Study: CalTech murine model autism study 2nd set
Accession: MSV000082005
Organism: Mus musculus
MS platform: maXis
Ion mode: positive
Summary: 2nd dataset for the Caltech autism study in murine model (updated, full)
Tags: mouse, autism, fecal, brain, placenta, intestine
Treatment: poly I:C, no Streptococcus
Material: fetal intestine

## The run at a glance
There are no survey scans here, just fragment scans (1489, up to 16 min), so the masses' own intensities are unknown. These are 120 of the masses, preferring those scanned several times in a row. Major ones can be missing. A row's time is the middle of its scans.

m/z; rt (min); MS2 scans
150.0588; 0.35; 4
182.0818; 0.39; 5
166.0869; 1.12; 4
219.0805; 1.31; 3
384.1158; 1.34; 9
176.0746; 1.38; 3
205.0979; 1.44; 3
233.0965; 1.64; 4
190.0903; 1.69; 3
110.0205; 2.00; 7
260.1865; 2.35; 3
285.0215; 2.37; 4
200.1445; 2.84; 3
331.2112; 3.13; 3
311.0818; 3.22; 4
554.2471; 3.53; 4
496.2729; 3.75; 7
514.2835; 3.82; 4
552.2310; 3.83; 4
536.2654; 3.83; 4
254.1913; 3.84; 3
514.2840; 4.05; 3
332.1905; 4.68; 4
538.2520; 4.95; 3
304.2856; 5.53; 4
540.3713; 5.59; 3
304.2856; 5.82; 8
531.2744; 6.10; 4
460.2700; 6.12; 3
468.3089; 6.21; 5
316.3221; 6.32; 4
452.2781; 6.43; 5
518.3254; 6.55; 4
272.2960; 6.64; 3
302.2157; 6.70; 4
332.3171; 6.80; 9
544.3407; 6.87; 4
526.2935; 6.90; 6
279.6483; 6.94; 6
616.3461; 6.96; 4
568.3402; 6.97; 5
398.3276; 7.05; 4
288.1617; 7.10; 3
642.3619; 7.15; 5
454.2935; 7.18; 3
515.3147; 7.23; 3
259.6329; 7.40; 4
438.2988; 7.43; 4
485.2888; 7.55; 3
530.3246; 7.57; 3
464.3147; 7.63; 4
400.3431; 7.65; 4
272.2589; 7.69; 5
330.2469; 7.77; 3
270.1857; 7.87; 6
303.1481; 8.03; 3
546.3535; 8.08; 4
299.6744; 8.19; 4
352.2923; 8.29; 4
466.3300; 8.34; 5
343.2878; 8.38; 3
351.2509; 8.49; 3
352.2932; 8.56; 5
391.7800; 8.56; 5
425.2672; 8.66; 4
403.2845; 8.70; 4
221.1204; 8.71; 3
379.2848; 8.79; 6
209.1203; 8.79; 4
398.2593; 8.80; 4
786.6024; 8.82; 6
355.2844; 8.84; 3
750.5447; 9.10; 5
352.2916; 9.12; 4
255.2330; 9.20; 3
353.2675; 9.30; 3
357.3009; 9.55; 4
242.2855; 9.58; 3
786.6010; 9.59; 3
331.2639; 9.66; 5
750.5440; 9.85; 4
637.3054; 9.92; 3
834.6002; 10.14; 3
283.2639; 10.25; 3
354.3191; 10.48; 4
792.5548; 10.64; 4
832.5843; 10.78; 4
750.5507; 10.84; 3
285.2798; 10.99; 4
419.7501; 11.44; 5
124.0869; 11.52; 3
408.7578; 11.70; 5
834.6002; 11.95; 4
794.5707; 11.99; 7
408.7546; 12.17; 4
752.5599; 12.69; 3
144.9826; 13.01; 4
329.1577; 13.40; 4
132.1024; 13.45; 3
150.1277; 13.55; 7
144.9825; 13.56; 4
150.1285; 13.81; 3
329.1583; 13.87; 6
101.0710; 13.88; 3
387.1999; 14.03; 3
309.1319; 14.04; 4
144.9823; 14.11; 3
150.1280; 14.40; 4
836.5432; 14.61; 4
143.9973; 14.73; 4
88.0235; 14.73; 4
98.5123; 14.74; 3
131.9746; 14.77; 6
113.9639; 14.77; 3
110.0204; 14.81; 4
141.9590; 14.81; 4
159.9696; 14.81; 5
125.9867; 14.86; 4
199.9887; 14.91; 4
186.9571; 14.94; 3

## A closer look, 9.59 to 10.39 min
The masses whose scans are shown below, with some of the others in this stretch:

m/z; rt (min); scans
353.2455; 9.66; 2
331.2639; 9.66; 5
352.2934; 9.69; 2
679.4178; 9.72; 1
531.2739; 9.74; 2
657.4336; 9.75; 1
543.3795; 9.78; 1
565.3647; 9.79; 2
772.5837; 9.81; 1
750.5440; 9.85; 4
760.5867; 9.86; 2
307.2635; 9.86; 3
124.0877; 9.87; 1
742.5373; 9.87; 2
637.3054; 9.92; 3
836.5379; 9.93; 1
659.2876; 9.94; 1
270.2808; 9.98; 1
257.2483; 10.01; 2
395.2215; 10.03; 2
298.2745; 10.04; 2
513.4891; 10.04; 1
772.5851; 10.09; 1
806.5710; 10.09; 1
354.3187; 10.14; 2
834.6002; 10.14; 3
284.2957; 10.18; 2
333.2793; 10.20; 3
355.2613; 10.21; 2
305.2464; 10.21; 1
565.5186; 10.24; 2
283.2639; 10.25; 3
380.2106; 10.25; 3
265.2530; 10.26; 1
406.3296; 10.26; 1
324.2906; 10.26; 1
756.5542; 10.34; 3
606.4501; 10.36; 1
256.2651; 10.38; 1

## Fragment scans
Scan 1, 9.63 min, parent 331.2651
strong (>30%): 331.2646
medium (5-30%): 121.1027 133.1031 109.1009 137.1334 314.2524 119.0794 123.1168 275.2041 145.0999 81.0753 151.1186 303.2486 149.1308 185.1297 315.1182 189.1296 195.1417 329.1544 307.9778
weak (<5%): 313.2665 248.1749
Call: Ion formula probably C22H35O2+. A better scan would help confirm this.

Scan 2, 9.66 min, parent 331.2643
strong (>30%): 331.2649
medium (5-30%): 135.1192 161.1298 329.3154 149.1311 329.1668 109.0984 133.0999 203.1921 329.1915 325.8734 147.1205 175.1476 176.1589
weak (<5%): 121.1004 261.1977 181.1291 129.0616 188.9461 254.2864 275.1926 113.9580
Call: Composition C22H35O2+; not identified further. A better scan would help confirm this.

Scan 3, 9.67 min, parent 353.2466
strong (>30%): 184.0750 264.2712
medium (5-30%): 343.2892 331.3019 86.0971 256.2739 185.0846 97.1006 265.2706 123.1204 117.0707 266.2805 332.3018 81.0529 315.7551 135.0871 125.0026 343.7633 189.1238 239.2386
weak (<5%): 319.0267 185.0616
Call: By mass alone: 117.0707 C9H9+, 86.0971 C5H12N+. No formula scored well. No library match.

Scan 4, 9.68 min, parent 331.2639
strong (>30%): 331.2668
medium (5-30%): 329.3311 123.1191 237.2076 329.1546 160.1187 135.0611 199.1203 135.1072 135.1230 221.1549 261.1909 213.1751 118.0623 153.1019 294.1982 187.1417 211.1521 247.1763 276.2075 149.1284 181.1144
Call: No formula scored well. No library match.

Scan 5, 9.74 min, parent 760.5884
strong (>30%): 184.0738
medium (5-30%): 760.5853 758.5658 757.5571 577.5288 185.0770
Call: Lipid: PC 34:1 (C42H82NO8P, [M+H]+).
Fragment ions:
184.0738 = C5H15NO4P+
760.5853 = precursor

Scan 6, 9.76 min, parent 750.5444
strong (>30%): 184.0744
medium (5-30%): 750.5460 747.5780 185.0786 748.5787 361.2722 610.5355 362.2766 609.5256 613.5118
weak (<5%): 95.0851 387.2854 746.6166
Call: Ion formula probably C43H77NO7P+. Estimated probability 0.76.
Fragment ions:
95.0851 = C7H11+
184.0744 = C5H15NO4P+
609.5256 = C41H69O3+ loss of C2H8NO4P
610.5355 = C37H73NO3P+ loss of C6H4O4
750.5460 = precursor

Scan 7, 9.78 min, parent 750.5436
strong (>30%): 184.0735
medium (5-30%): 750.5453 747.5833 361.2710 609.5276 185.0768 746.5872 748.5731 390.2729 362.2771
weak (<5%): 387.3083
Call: Ion formula probably C43H77NO7P+. Estimated probability 0.81.
Fragment ions:
184.0735 = C5H15NO4P+
609.5276 = C41H69O3+ loss of C2H8NO4P
750.5453 = precursor

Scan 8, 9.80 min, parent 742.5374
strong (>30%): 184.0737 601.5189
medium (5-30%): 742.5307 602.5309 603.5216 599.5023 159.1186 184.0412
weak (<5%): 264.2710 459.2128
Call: Ion formula probably C41H77NO8P+. Estimated probability 0.88.
Fragment ions:
184.0737 = C5H15NO4P+
599.5023 = C39H67O4+
601.5189 = C39H69O4+ loss of C2H8NO4P
602.5309 = C35H73NO4P+ loss of C6H4O4

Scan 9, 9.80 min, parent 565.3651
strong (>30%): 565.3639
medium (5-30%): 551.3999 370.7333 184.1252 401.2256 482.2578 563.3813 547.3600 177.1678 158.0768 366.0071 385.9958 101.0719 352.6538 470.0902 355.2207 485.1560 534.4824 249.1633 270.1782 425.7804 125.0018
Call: Ion formula probably C29H54N2NaO5S+. Another ion of the same compound would help confirm this.

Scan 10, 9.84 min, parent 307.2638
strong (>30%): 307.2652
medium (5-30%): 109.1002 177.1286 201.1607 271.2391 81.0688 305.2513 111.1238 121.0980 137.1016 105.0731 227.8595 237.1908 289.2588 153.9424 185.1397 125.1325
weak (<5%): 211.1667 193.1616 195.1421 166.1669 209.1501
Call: Composition C20H35O2+; not identified further.

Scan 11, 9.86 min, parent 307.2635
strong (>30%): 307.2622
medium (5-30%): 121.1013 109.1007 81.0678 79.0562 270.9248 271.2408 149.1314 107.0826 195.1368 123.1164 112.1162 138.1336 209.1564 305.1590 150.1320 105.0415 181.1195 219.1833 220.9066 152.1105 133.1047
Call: Composition C20H35O2+; not identified further.

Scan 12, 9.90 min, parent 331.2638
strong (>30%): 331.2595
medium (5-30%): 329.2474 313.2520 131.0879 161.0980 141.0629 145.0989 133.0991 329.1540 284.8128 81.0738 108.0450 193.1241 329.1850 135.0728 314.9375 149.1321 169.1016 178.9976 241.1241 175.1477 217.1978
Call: By mass alone: 108.0450 C6H6NO+. No formula scored well. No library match.

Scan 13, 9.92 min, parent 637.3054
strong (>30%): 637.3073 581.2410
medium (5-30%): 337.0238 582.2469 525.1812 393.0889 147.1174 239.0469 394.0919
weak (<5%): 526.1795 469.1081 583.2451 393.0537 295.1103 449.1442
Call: By mass alone: 147.1174 C11H15+. No formula scored well. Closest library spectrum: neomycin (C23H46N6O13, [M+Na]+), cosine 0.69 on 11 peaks; too weak to name it.

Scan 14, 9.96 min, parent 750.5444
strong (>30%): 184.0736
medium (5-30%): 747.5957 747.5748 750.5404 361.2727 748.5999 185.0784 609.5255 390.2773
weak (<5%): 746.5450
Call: Ion formula probably C43H77NO7P+. Estimated probability 0.76. Likely class: Glycerophospholipids.
Fragment ions:
184.0736 = C5H15NO4P+
390.2773 = C20H41NO4P+
609.5255 = C41H69O3+ loss of C2H8NO4P
750.5404 = precursor

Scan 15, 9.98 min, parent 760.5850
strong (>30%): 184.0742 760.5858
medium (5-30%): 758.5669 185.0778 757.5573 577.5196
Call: Fragments are those of a phosphatidylcholine. Mass fits PC 34:1, C42H82NO8P, as [M+H]+. Sum composition; the individual chains are not resolved.
Fragment ions:
184.0742 = C5H15NO4P+
577.5196 = C37H69O4+ loss of C5H14NO4P
760.5858 = precursor

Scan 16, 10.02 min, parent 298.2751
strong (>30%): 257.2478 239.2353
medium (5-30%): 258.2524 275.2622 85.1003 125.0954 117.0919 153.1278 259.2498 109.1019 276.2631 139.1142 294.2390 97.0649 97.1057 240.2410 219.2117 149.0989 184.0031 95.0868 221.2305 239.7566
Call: Composition C18H36NO2+; not identified further. A better scan would help confirm this. Estimated probability 0.92.
Fragment ions:
97.0649 = C6H9O+
109.1019 = C8H13+ loss of C10H23NO2
117.0919 = C6H13O2+ loss of C12H23N
125.0954 = C8H13O+ loss of C10H23NO
153.1278 = C10H17O+ loss of C8H19NO
219.2117 = C16H27+
257.2478 = C16H33O2+ loss of C2H3N

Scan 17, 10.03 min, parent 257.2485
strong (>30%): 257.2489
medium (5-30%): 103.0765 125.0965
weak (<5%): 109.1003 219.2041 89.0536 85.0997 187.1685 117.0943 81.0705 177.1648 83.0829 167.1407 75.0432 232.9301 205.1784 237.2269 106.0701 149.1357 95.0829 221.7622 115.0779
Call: Ion formula probably C16H33O2+.

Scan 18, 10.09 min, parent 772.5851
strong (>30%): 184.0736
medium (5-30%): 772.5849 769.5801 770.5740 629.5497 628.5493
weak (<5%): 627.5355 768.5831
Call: Composition C43H83NO8P+; not identified further. Estimated probability 0.91.
Fragment ions:
184.0736 = C5H15NO4P+
627.5355 = C41H71O4+
629.5497 = C41H73O4+
772.5849 = precursor

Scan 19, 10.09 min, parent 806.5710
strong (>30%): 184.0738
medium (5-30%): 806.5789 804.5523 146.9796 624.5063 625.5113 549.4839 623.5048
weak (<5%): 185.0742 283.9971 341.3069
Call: Likely formula C46H80NO8P ([M+H]+, ion C46H81NO8P+). Estimated probability 0.92.
Fragment ions:
184.0738 = C5H15NO4P+
283.9971 = C10H7NO7P+
341.3069 = C21H41O3+
806.5789 = precursor

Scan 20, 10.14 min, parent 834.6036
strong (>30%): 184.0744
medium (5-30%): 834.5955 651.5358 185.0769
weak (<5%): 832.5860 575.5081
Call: [M+H]+ of PC 40:6, C48H84NO8P (rule-based lipid annotation).
Fragment ions:
184.0744 = C5H15NO4P+
834.5955 = precursor

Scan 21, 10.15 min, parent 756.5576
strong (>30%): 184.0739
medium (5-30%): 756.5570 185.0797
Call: PC 34:3, C42H78NO8P, [M+H]+; phosphatidylcholine by its class-specific fragments.
Fragment ions:
184.0739 = C5H15NO4P+
756.5570 = precursor

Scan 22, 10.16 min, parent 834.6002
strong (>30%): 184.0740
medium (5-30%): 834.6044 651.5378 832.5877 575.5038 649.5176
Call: phosphatidylcholine; PC 40:6; C48H84NO8P; [M+H]+.
Fragment ions:
184.0740 = C5H15NO4P+
575.5038 = C37H67O4+
651.5378 = C43H71O4+ loss of C5H14NO4P
834.6044 = precursor

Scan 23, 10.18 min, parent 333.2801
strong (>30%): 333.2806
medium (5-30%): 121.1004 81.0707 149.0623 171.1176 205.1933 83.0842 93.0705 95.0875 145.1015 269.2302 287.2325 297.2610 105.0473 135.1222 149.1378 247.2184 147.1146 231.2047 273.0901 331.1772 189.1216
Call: Ion formula probably C22H37O2+.

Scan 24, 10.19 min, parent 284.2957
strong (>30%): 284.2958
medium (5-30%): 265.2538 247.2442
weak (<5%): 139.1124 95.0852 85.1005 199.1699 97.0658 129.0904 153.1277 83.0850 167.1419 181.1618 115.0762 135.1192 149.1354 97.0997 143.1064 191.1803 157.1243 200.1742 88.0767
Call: Composition C18H38NO+; not identified further. A better scan would help confirm this.

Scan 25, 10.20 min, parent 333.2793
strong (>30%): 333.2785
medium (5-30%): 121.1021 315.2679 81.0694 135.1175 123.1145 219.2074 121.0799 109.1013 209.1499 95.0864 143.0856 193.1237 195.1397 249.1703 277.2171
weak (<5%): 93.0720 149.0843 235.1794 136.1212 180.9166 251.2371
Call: A weak lead: FA 22:4, C22H36O2, [M+H]+.

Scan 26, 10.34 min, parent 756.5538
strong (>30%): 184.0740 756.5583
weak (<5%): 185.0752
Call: Level 3: PC 34:3 | C42H78NO8P | [M+H]+.
Fragment ions:
184.0740 = C5H15NO4P+
756.5583 = precursor

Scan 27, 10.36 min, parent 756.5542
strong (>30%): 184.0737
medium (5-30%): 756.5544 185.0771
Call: Fragments are those of a phosphatidylcholine. Mass fits PC 34:3, C42H78NO8P, as [M+H]+.
Fragment ions:
184.0737 = C5H15NO4P+
756.5544 = precursor

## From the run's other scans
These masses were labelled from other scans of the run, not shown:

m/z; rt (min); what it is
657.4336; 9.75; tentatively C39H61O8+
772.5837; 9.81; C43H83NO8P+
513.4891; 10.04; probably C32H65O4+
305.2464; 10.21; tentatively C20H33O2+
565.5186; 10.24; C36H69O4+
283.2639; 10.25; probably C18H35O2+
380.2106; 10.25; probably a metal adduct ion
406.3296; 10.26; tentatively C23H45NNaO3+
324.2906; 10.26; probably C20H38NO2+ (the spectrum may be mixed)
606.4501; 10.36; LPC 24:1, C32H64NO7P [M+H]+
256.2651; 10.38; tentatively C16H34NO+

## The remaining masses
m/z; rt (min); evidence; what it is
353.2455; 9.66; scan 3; unlabelled
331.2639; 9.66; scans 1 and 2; tentatively C22H35O2+
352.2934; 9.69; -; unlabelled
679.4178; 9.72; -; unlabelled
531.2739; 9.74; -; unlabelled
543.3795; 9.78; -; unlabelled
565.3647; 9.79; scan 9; tentatively C29H54N2NaO5S+
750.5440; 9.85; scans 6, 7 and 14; tentatively C43H77NO7P+
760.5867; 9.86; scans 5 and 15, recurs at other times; PC 34:1, C42H82NO8P [M+H]+ (perhaps background, or a peak's tail)
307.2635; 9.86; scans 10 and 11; probably C20H35O2+
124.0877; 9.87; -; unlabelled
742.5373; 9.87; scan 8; tentatively C41H77NO8P+
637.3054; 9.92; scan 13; unlabelled
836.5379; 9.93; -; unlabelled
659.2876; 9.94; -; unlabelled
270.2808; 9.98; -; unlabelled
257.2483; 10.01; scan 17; tentatively C16H33O2+
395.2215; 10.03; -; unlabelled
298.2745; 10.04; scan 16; probably C18H36NO2+
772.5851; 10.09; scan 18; C43H83NO8P+
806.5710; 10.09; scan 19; probably C46H80NO8P [M+H]+
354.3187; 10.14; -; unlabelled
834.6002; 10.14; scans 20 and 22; PC 40:6, C48H84NO8P [M+H]+
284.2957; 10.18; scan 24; probably C18H38NO+
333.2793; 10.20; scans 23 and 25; tentatively FA 22:4, C22H36O2 [M+H]+
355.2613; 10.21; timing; probably [M+Na]+ of the molecule that gives 333.2793 (tentatively FA 22:4)
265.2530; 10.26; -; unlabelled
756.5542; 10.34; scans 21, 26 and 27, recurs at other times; PC 34:3, C42H78NO8P [M+H]+ (perhaps background, or a peak's tail)

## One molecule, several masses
- At 10.20 min, 2 masses probably come from one molecule, tentatively FA 22:4 (C22H36O2): 333.2793 [M+H]+ and 355.2613 [M+Na]+.